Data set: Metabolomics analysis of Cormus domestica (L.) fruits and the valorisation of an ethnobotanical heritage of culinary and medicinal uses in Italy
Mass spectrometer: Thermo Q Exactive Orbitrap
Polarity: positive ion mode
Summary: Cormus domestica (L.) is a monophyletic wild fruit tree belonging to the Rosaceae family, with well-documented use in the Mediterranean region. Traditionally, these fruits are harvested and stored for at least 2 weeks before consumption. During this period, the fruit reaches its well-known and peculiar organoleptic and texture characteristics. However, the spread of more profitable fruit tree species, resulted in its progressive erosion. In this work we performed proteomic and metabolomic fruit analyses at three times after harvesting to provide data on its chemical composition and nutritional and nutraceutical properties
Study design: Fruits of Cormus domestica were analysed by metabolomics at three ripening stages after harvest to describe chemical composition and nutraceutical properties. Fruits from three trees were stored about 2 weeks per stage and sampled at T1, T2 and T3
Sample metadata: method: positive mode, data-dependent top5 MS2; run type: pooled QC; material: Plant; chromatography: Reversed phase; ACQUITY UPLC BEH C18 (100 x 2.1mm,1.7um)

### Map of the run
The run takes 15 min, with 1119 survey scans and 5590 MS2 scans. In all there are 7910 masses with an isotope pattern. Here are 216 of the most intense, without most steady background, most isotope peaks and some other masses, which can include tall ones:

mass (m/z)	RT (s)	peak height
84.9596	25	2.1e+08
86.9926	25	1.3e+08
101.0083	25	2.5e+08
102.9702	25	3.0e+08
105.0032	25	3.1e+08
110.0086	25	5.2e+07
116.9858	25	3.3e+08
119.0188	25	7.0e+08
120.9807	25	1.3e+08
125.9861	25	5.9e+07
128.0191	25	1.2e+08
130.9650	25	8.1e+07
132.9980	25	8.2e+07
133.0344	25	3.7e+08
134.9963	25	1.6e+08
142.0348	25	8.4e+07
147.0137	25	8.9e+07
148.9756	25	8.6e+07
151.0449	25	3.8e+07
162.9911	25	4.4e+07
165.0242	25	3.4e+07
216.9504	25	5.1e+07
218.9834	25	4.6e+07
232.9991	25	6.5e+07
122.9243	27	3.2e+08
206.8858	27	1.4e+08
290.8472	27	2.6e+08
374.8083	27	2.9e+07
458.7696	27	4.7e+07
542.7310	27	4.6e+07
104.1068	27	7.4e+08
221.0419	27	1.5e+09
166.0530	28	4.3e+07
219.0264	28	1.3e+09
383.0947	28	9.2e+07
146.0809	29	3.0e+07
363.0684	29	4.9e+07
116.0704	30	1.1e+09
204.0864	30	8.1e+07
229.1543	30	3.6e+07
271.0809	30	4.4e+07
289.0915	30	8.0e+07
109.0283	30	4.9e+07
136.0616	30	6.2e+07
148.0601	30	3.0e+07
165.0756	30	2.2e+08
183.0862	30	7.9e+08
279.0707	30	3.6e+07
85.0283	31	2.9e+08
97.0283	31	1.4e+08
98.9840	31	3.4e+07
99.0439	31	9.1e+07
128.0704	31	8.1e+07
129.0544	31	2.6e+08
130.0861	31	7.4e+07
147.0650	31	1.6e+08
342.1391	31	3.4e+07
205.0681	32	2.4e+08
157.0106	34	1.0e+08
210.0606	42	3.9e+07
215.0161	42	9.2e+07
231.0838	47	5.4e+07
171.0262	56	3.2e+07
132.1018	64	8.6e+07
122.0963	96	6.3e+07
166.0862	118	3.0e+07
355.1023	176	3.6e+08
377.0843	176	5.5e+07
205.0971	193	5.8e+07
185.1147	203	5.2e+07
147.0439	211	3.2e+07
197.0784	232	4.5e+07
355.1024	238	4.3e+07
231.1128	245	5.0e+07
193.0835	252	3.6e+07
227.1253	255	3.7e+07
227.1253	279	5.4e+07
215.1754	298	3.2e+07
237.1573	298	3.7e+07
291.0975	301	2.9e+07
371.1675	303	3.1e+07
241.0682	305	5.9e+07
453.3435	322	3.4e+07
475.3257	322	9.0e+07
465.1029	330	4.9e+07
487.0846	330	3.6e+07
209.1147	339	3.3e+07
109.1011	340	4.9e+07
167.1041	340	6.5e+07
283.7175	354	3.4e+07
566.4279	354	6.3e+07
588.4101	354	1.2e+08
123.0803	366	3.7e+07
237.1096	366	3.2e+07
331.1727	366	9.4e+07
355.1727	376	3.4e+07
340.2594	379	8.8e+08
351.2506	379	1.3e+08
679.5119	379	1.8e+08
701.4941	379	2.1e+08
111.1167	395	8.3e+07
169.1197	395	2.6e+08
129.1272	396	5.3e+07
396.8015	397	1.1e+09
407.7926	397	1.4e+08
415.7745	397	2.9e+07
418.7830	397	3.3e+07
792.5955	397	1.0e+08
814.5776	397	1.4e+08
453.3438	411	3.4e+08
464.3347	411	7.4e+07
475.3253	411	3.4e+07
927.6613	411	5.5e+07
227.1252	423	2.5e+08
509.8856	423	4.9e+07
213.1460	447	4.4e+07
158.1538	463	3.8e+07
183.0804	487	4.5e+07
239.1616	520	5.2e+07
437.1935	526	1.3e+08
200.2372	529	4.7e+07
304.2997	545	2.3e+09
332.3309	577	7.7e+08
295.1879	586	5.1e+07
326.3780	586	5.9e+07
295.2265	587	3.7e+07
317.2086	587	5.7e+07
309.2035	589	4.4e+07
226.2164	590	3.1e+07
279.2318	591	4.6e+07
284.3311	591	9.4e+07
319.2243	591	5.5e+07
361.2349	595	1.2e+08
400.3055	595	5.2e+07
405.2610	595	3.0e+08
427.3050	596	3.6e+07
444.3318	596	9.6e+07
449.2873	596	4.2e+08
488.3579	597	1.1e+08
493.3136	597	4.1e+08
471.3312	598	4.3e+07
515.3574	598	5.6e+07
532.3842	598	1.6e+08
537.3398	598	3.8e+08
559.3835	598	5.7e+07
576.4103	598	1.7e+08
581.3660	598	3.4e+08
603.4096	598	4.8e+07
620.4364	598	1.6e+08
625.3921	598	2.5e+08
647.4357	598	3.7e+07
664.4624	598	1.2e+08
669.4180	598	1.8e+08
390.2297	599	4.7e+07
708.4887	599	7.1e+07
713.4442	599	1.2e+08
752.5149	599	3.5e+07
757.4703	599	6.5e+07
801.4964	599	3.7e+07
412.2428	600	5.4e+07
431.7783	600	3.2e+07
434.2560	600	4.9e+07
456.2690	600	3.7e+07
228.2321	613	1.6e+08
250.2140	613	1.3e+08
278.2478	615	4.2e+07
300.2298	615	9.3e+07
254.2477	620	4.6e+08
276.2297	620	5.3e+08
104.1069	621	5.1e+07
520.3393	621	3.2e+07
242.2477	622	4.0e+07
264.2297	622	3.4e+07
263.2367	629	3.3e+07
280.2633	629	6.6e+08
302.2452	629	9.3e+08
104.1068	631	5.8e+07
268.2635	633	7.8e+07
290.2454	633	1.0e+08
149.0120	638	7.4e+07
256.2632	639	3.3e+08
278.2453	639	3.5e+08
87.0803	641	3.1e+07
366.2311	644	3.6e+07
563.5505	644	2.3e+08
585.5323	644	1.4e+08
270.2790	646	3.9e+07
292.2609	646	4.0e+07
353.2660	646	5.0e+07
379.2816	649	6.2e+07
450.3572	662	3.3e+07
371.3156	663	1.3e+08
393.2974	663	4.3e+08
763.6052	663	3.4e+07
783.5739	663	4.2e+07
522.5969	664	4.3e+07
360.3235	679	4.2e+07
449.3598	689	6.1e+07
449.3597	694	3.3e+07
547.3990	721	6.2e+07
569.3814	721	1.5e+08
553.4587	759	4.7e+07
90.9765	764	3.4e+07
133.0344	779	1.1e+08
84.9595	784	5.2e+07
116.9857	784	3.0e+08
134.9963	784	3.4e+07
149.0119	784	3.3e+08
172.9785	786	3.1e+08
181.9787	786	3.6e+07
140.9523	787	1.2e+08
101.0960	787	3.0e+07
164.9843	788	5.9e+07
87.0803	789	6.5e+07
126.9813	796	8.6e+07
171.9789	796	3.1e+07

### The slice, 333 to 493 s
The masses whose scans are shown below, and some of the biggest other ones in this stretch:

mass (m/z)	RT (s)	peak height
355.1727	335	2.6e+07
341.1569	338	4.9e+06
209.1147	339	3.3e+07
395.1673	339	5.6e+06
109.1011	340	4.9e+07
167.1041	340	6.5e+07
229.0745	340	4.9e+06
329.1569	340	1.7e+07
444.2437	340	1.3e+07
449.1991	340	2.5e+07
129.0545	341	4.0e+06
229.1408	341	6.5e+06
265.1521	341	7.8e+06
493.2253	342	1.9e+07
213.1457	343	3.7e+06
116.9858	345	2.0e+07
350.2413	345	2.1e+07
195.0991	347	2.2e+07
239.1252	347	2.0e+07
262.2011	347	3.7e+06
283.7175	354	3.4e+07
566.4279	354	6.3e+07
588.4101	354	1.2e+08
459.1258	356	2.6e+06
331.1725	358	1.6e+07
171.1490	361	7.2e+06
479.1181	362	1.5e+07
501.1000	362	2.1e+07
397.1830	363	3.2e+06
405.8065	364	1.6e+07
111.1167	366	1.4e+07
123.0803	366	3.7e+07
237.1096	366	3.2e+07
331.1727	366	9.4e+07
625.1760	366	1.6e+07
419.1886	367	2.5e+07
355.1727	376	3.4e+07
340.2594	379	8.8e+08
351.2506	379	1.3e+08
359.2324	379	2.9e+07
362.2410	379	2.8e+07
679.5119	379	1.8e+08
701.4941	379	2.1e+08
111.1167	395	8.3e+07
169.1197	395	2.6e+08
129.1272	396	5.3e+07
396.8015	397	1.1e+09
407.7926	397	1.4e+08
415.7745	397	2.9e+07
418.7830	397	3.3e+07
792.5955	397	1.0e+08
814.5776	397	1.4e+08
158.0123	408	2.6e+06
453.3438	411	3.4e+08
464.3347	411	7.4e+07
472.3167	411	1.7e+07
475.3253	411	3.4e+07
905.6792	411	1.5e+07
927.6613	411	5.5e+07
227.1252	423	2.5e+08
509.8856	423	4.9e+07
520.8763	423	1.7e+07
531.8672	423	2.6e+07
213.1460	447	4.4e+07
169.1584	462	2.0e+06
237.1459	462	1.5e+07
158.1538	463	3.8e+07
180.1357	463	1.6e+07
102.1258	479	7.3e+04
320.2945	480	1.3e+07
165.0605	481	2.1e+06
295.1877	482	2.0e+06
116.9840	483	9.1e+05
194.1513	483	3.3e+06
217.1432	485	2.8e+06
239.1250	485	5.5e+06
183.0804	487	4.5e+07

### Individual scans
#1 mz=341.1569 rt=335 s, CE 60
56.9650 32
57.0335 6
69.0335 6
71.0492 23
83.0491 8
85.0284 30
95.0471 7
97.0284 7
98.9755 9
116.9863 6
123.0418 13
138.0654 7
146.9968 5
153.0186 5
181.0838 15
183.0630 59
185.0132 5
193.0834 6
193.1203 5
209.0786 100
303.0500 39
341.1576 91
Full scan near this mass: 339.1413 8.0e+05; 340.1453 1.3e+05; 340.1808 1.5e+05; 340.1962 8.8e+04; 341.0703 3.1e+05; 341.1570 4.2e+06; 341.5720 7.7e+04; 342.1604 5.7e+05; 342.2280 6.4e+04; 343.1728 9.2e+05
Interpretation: Ion C15H26NaO7+, likely [M+Na]+ of C15H26O7; structure open.
Peak formulas, by exact mass: 341.1576 C15H26NaO7+ (precursor); 209.0786 C9H14NaO4+; 193.1203 C10H18NaO2+; 193.0834 C9H14NaO3+; 183.0630 C7H12NaO4+; 181.0838 C8H14NaO3+; 153.0186 C7H5O4+; 123.0418 C5H8NaO2+; 97.0284 C5H5O2+; 95.0471 C4H8NaO+; 85.0284 C4H5O2+; 83.0491 C5H7O+; 71.0492 C4H7O+; 69.0335 C4H5O+; 57.0335 C3H5O+

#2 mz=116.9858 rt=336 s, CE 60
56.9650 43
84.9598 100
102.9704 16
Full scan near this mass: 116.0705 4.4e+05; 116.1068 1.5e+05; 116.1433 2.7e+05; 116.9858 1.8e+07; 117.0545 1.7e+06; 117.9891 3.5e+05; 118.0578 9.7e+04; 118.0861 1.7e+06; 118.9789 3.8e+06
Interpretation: Likely inorganic or metal-containing ion.

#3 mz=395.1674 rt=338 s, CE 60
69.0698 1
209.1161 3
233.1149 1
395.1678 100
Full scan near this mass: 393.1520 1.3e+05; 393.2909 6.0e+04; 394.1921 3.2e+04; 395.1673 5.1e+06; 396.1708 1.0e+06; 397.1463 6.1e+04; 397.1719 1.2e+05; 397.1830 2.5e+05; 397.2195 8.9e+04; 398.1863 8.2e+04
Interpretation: Composition C18H28NaO8+; not identified further.

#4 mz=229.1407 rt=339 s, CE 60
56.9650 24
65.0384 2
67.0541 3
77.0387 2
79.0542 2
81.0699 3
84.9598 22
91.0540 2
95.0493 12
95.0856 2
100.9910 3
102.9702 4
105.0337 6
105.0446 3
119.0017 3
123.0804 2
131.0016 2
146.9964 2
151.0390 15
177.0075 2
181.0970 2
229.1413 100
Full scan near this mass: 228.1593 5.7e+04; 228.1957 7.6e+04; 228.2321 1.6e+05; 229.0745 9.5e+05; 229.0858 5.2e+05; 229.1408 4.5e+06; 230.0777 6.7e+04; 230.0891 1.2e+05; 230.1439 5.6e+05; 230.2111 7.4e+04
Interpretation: Ion formula probably C10H22NaO4+.

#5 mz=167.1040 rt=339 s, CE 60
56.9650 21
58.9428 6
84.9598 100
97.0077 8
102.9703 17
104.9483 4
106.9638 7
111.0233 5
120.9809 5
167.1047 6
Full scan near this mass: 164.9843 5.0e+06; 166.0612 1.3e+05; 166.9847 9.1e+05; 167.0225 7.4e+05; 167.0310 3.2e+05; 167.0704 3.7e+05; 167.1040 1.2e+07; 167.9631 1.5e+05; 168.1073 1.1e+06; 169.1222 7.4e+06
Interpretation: Composition C8H16NaO2+; not identified further. Another ion of the same compound would help confirm this. Much of the strong signal is not assigned to this ion.

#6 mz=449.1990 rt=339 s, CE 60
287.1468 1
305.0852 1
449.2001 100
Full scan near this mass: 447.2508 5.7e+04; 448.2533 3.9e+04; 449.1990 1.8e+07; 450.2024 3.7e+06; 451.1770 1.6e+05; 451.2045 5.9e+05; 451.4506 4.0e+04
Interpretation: Ion C18H34NaO11+, likely [M+Na]+ of C18H34O11; structure open.
Possible structures for C18H34O11 [M+Na]+ (probability): 13% CCCCCCOC1OC(CO)C(OC2OC(CO)C(O)C(O)C2O)C(O)C1O; 4% CCCCCCOC1OC(COC2OC(CO)C(O)C(O)C2O)C(O)C(O)C1O; 83% other
Peak formulas, by exact mass: 449.2001 C18H34NaO11+ (precursor); 305.0852 C10H18NaO9+; 287.1468 C12H24NaO6+

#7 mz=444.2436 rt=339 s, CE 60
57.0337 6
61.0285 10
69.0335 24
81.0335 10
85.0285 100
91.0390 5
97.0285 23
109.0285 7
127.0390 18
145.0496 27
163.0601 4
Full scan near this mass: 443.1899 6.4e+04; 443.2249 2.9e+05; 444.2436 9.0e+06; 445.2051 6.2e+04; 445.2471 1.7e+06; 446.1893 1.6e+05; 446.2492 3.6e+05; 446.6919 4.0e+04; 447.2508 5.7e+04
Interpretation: Comes out with scan 6, and together they fit one molecule, C18H34O11, as [M+Na]+ there and [M+NH4]+ here. That would make the ion C18H38NO11+.
Possible structures for C18H34O11 [M+NH4]+ (probability): 25% CCCCCCOC1OC(CO)C(OC2OC(CO)C(O)C(O)C2O)C(O)C1O; 4% CCCCCCOC1OC(COC2OC(CO)C(O)C(O)C2O)C(O)C(O)C1O; 71% other
Peak formulas, by exact mass: 163.0601 C6H11O5+; 145.0496 C6H9O4+; 127.0390 C6H7O3+; 109.0285 C6H5O2+; 97.0285 C5H5O2+; 91.0390 C3H7O3+; 85.0285 C4H5O2+; 81.0335 C5H5O+; 69.0335 C4H5O+; 61.0285 C2H5O2+; 57.0337 C3H5O+

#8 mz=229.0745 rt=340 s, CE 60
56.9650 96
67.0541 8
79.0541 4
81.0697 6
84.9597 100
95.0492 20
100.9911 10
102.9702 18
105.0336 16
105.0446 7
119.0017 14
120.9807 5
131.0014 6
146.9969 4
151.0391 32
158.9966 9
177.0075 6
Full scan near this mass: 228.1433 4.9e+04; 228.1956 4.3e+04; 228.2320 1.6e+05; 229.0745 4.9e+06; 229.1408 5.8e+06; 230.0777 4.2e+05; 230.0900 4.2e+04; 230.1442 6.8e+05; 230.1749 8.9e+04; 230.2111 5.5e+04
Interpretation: Probably not a sample metabolite as such: calcium adduct ion, CaC9H17O4+. The spectrum may be mixed.

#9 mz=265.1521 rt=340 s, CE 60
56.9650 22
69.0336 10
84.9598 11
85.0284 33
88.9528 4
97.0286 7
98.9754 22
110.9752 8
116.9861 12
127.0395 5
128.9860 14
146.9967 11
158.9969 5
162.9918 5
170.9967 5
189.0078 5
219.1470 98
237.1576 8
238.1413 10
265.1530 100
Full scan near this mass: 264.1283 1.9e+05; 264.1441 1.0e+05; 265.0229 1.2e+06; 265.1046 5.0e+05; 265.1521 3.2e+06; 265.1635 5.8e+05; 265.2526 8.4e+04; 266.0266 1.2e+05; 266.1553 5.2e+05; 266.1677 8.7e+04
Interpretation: Ion C12H22N2NaO3+, likely [M+Na]+ of C12H22N2O3; structure open. Another ion of the same compound would help confirm this.
Peak formulas, by exact mass: 265.1530 C12H22N2NaO3+ (precursor); 238.1413 C11H21NNaO3+; 237.1576 C11H22N2NaO2+; 219.1470 C11H20N2NaO+; 127.0395 C6H7O3+; 97.0286 C5H5O2+; 85.0284 C4H5O2+; 69.0336 C4H5O+

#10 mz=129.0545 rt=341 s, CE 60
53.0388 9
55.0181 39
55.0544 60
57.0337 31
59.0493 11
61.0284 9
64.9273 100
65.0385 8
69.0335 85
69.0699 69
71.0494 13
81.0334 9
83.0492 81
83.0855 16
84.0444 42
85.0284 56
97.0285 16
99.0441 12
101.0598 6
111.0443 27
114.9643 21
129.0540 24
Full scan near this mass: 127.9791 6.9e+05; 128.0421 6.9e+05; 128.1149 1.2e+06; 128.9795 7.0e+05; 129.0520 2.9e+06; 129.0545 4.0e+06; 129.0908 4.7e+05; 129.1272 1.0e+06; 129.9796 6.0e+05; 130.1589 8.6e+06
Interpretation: Composition C6H9O3+; not identified further. The spectrum may be mixed.
Possible structures (probability): 8% Isosorbide, OC1COC2C(O)COC12 as [M+H-H2O]+; 7% 2-ethynyloxolane-3,4-diol, C#CC1OCC(O)C1O as [M+H]+; 7% 2,3,3a,6a-tetrahydrofuro[3,2-b]furan-3-ol, OC1COC2C=COC12 as [M+H]+; 78% other
Peak formulas, by exact mass: 129.0540 C6H9O3+ (precursor); 111.0443 C6H7O2+; 101.0598 C5H9O2+; 99.0441 C5H7O2+; 97.0285 C5H5O2+; 85.0284 C4H5O2+; 83.0492 C5H7O+; 81.0334 C5H5O+; 71.0494 C4H7O+; 69.0335 C4H5O+; 65.0385 C5H5+; 61.0284 C2H5O2+; 59.0493 C3H7O+; 57.0337 C3H5O+; 55.0544 C4H7+; 55.0181 C3H3O+; 53.0388 C4H5+

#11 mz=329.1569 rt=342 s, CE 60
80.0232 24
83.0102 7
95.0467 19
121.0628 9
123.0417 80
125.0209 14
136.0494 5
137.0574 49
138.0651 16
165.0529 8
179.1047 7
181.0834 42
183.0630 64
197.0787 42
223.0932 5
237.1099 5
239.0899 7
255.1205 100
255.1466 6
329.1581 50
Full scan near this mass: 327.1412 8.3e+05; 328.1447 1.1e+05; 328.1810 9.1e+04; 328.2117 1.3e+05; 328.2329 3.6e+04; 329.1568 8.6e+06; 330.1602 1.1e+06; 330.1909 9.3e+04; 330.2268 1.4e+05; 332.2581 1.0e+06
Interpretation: Ion C14H26NaO7+, likely [M+Na]+ of C14H26O7; structure open.
Peak formulas, by exact mass: 329.1581 C14H26NaO7+ (precursor); 255.1205 C11H20NaO5+; 239.0899 C10H16NaO5+; 237.1099 C11H18NaO4+; 197.0787 C8H14NaO4+; 183.0630 C7H12NaO4+; 181.0834 C8H14NaO3+; 179.1047 C9H16NaO2+; 165.0529 C7H10NaO3+; 137.0574 C6H10NaO2+; 125.0209 C4H6NaO3+; 123.0417 C5H8NaO2+; 121.0628 C6H10NaO+; 95.0467 C4H8NaO+; 83.0102 C2H4NaO2+

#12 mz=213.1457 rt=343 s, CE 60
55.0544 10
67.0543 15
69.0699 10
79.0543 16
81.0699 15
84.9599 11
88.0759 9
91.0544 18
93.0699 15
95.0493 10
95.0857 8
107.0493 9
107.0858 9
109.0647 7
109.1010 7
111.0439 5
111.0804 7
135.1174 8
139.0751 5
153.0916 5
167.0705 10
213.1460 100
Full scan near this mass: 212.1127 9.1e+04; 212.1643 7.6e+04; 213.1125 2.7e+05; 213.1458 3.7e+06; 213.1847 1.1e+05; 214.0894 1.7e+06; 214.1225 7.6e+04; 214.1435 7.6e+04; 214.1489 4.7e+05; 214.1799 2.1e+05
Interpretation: No confident match or formula.

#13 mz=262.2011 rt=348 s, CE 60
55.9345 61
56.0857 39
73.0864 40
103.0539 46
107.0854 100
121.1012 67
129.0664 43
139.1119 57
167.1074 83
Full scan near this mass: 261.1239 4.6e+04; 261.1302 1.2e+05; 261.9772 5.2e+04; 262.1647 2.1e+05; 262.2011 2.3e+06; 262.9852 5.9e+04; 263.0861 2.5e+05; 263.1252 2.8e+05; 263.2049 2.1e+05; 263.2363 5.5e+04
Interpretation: Ion formula probably C13H28NO4+.
Peak formulas, by exact mass: 167.1074 C10H15O2+; 139.1119 C9H15O+; 121.1012 C9H13+; 107.0854 C8H11+; 103.0539 C8H7+

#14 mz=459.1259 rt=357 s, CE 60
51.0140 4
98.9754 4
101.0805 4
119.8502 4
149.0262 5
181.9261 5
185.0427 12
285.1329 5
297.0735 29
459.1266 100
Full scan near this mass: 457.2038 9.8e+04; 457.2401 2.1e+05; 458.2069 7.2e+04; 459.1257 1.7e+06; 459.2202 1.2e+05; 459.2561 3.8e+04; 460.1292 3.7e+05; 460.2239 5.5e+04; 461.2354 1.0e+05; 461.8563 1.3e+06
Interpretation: [M+Na]+ of C21H24O10; a weak lead is Phloridzin, O=C(CCc1ccc(O)cc1)c1c(O)cc(O)cc1OC1OC(CO)C(O)C(O)C1O or something close to it.
Possible structures for C21H24O10 [M+Na]+ (probability): 49% Phloridzin, O=C(CCc1ccc(O)cc1)c1c(O)cc(O)cc1OC1OC(CO)C(O)C(O)C1O; 51% other
Peak formulas, by exact mass: 459.1266 C21H24NaO10+ (precursor); 297.0735 C15H14NaO5+; 285.1329 C14H21O6+; 185.0427 C6H10NaO5+

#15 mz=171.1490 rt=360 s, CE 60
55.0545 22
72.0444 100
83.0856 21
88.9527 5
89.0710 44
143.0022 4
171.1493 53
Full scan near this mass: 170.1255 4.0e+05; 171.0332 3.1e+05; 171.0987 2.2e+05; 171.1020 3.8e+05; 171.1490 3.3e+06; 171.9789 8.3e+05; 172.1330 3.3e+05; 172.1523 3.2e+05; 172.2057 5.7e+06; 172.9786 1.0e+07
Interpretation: [M+H]+ of C9H18N2O; best candidate, uncertain: 3-Cyclohexyl-1,1-dimethylurea, CN(C)C(=O)NC1CCCCC1.
Possible structures for C9H18N2O [M+H]+ (probability): 54% 3-Cyclohexyl-1,1-dimethylurea, CN(C)C(=O)NC1CCCCC1; 46% other
Peak formulas, by exact mass: 171.1493 C9H19N2O+ (precursor); 89.0710 C3H9N2O+; 83.0856 C6H11+; 72.0444 C3H6NO+; 55.0545 C4H7+

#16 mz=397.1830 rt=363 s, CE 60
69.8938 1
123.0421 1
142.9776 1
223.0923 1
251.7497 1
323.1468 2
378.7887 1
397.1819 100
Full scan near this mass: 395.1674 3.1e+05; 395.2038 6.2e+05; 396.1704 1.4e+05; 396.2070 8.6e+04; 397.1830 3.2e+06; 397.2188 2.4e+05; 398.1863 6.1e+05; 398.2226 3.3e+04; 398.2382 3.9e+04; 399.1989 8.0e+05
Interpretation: Composition C18H30NaO8+; not identified further. A better scan would help confirm this.

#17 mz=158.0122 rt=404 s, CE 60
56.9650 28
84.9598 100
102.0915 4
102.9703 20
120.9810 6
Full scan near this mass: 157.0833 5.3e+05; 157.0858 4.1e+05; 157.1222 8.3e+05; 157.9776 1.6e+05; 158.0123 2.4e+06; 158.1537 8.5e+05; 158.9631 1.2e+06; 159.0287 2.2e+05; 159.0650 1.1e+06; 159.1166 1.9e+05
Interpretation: Likely inorganic or metal-containing ion.

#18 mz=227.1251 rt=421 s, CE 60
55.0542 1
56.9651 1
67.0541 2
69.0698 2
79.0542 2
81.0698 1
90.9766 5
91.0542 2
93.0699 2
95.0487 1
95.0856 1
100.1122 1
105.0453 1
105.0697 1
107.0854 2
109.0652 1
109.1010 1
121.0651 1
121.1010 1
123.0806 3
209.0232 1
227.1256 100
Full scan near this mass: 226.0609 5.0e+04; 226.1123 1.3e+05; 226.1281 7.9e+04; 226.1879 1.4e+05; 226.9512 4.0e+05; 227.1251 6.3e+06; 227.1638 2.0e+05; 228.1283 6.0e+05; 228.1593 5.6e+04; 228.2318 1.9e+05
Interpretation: Ion formula probably C10H20NaO4+. Another ion of the same compound would help confirm this.
Peak formulas, by exact mass: 227.1256 C10H20NaO4+ (precursor); 123.0806 C8H11O+; 121.1010 C9H13+; 121.0651 C8H9O+; 109.1010 C8H13+; 109.0652 C7H9O+; 107.0854 C8H11+; 105.0697 C8H9+; 95.0856 C7H11+; 95.0487 C6H7O+; 93.0699 C7H9+; 91.0542 C7H7+; 81.0698 C6H9+; 79.0542 C6H7+; 69.0698 C5H9+; 67.0541 C5H7+; 55.0542 C4H7+

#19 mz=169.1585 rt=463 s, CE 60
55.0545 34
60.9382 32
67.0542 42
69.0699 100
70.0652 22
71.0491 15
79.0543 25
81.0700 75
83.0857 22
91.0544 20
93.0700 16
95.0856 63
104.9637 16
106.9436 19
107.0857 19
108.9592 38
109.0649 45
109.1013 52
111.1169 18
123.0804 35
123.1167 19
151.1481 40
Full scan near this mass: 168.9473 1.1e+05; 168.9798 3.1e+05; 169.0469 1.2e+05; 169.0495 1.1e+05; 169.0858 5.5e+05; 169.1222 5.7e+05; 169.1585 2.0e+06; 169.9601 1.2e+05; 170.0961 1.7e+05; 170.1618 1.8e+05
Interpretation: Neutral losses: H2O to 151.1481. Low-mass fragments fit 151.1481 C11H19+, 123.1167 C9H15+, 111.1169 C8H15+, 109.1013 C8H13+, 95.0856 C7H11+, 83.0857 C6H11+, 81.0700 C6H9+, 71.0491 C4H7O+, 69.0699 C5H9+, 67.0542 C5H7+, 55.0545 C4H7+. The spectrum may be mixed.

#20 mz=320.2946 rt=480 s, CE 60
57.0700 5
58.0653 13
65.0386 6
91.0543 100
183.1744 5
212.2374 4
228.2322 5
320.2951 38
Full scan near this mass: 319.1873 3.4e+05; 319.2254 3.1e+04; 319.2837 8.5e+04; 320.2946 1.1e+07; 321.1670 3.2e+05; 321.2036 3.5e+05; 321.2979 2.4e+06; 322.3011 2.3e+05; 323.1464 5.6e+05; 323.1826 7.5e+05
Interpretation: Ion C21H38NO+, likely [M]+ of C21H38NO; structure open.
Peak formulas, by exact mass: 320.2951 C21H38NO+ (precursor); 228.2322 C14H30NO+; 212.2374 C14H30N+; 183.1744 C12H23O+; 91.0543 C7H7+; 65.0386 C5H5+; 58.0653 C3H8N+; 57.0700 C4H9+

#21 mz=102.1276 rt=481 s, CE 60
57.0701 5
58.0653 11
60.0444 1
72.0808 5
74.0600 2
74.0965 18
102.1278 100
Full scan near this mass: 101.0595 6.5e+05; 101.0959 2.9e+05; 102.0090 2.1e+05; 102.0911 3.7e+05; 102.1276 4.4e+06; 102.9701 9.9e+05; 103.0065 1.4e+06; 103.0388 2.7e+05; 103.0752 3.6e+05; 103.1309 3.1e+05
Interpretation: [M+H]+ of C6H15N; best candidate, uncertain: Triethylamine, CCN(CC)CC.
Possible structures for C6H15N [M+H]+ (probability): 61% Triethylamine, CCN(CC)CC; 39% other
Peak formulas, by exact mass: 102.1278 C6H16N+ (precursor); 74.0965 C4H12N+; 72.0808 C4H10N+; 58.0653 C3H8N+; 57.0701 C4H9+

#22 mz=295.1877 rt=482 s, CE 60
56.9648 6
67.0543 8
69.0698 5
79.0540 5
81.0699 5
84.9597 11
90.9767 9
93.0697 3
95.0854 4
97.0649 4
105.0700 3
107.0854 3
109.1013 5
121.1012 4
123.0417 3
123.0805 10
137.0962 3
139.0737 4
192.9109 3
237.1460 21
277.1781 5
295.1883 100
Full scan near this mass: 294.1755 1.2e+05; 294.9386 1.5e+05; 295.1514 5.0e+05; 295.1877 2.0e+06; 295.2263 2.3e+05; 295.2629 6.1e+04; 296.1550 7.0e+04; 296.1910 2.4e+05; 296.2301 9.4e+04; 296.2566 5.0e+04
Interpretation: Neutral losses: H2O to 277.1781. Low-mass fragments fit 109.1013 C8H13+, 97.0649 C6H9O+, 95.0854 C7H11+, 93.0697 C7H9+, 81.0699 C6H9+, 79.0540 C6H7+, 69.0698 C5H9+, 67.0543 C5H7+.

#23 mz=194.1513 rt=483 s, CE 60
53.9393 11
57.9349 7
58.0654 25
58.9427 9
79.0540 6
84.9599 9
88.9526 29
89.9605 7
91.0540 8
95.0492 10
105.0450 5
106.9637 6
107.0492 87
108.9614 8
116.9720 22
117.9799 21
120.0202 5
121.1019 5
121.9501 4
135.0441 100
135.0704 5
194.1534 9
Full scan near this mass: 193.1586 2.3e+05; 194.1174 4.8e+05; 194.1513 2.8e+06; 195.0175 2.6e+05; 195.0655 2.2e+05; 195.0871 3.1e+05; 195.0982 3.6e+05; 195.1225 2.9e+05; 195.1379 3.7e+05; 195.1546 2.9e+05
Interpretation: Composition C10H21NNaO+; not identified further. Another ion of the same compound would help confirm this. Much of the strong signal is not assigned to this ion.

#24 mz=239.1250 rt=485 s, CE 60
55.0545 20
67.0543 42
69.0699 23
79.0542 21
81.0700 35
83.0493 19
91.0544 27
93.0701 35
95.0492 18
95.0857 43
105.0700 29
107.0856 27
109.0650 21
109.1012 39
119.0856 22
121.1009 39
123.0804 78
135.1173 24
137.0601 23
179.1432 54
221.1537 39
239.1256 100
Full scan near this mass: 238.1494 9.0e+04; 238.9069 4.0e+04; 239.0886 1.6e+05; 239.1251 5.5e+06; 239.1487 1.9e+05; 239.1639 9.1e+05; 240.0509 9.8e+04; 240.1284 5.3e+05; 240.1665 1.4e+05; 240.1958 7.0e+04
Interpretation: Ion C11H20NaO4+, likely [M+Na]+ of C11H20O4; structure open.
Possible structures for C11H20O4 [M+Na]+ (probability): 11% Undecanedioic acid, O=C(O)CCCCCCCCCC(=O)O; 89% other
Peak formulas, by exact mass: 239.1256 C11H20NaO4+ (precursor); 137.0601 C8H9O2+; 135.1173 C10H15+; 123.0804 C8H11O+; 121.1009 C9H13+; 119.0856 C9H11+; 109.1012 C8H13+; 109.0650 C7H9O+; 107.0856 C8H11+; 105.0700 C8H9+; 95.0857 C7H11+; 95.0492 C6H7O+; 93.0701 C7H9+; 91.0544 C7H7+; 83.0493 C5H7O+; 81.0700 C6H9+; 79.0542 C6H7+; 69.0699 C5H9+; 67.0543 C5H7+; 55.0545 C4H7+

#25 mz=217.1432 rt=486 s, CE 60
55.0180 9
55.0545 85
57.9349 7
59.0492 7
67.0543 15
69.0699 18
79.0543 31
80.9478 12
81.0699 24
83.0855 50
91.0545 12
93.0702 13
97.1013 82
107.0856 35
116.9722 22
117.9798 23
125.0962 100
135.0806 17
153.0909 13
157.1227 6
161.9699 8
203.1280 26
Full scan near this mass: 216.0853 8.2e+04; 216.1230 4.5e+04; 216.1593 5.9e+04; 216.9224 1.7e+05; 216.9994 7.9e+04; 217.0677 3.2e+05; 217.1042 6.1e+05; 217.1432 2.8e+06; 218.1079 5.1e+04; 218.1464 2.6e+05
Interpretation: Tentatively the lipid MG 8:0;O (C11H22O5, [M+H-H2O]+).
Peak formulas, by exact mass: 203.1280 C10H19O4+; 157.1227 C9H17O2+; 153.0909 C9H13O2+; 135.0806 C9H11O+; 125.0962 C8H13O+; 107.0856 C8H11+; 97.1013 C7H13+; 93.0702 C7H9+; 91.0545 C7H7+; 83.0855 C6H11+; 81.0699 C6H9+; 79.0543 C6H7+; 69.0699 C5H9+; 67.0543 C5H7+; 59.0492 C3H7O+; 55.0545 C4H7+; 55.0180 C3H3O+

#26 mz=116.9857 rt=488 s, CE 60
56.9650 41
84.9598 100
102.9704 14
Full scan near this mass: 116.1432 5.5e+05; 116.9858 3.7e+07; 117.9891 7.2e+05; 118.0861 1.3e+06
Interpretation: Likely inorganic or metal-containing ion.

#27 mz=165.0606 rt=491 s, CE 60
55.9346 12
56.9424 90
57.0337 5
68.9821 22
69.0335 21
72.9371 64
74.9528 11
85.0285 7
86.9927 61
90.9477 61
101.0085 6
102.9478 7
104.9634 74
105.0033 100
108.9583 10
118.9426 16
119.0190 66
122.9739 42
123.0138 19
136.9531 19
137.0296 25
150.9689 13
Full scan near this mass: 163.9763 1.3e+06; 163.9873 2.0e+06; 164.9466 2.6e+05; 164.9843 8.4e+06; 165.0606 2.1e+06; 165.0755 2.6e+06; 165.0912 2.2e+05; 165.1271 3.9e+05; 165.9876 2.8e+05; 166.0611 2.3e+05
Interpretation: Probably not a sample metabolite as such: magnesium adduct ion, MgC4H13O5+. A better scan would help confirm this. The spectrum may be mixed.

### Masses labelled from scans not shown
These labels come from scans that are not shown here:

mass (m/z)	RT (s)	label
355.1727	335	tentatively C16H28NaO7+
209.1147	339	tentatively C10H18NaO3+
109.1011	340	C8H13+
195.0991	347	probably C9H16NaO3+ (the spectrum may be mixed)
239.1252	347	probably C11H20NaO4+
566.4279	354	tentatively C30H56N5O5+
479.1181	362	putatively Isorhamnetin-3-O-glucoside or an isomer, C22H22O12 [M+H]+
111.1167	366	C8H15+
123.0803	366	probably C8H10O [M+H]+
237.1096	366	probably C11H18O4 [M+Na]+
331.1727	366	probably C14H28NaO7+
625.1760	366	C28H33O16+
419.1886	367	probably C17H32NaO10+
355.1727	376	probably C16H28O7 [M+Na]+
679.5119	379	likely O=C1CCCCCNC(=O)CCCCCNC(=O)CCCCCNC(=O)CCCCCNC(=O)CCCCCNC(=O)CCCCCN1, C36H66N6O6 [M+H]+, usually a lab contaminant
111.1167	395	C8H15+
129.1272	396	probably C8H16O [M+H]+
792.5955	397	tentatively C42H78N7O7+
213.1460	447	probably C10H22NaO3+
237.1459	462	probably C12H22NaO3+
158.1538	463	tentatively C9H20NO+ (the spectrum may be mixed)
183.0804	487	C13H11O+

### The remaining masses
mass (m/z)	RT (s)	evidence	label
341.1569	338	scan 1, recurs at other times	probably C15H26O7 [M+Na]+ (perhaps background, or a peak's tail)
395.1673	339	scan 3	probably C18H28NaO8+
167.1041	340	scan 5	probably C8H16NaO2+ (the spectrum may be mixed)
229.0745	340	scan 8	probably a calcium adduct ion
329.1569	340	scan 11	probably C14H26O7 [M+Na]+
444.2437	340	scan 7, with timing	probably [M+NH4]+ of the molecule that gives 449.1991 (C18H34O11)
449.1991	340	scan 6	probably C18H34O11 [M+Na]+
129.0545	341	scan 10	C6H9O3+ (the spectrum may be mixed)
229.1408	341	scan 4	tentatively C10H22NaO4+
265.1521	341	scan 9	probably C12H22N2O3 [M+Na]+
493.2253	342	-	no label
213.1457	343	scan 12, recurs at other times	no label (perhaps background, or a peak's tail)
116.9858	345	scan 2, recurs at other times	probably an inorganic or metal-containing ion (perhaps background, or a peak's tail)
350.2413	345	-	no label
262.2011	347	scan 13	tentatively C13H28NO4+
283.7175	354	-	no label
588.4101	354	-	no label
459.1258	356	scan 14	tentatively Phloridzin or an isomer, C21H24O10 [M+Na]+
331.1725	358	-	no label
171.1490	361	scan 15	tentatively 3-Cyclohexyl-1,1-dimethylurea, C9H18N2O [M+H]+
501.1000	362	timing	probably [M+Na]+ of the molecule that gives 479.1181 (putatively Isorhamnetin-3-O-glucoside or an isomer)
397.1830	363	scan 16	probably C18H30NaO8+
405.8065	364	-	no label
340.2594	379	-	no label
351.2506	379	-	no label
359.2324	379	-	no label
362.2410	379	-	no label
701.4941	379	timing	probably [M+Na]+ of the molecule that gives 679.5119 (C36H66N6O6), usually a lab contaminant
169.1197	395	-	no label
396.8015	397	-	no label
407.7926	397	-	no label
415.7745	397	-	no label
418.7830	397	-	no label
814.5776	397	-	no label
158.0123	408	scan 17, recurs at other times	probably an inorganic or metal-containing ion (perhaps background, or a peak's tail)
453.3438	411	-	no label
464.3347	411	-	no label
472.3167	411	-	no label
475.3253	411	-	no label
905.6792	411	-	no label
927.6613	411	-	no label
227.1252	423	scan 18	tentatively C10H20NaO4+
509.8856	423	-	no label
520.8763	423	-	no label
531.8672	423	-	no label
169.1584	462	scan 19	no label
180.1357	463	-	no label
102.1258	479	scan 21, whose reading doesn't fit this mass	no label
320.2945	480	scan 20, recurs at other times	probably C21H38NO [M]+ (perhaps background, or a peak's tail)
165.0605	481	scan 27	probably a magnesium adduct ion
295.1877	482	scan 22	no label
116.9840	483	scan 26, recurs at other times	probably an inorganic or metal-containing ion (perhaps background, or a peak's tail)
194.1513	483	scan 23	probably C10H21NNaO+ (the spectrum may be mixed)
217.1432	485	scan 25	tentatively MG 8:0;O, C11H22O5 [M+H-H2O]+
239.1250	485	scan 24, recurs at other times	probably C11H20O4 [M+Na]+ (perhaps background, or a peak's tail)

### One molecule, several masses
- At 340 s, 2 masses probably come from one molecule, C18H34O11: 449.1991 [M+Na]+ and 444.2437 [M+NH4]+.
- At 362 s, 2 masses probably come from one molecule, putatively Isorhamnetin-3-O-glucoside or an isomer (C22H22O12): 479.1181 [M+H]+ and 501.1000 [M+Na]+.
- At 379 s, 2 masses probably come from one molecule, likely O=C1CCCCCNC(=O)CCCCCNC(=O)CCCCCNC(=O)CCCCCNC(=O)CCCCCNC(=O)CCCCCN1 (C36H66N6O6), usually a lab contaminant: 679.5119 [M+H]+ and 701.4941 [M+Na]+.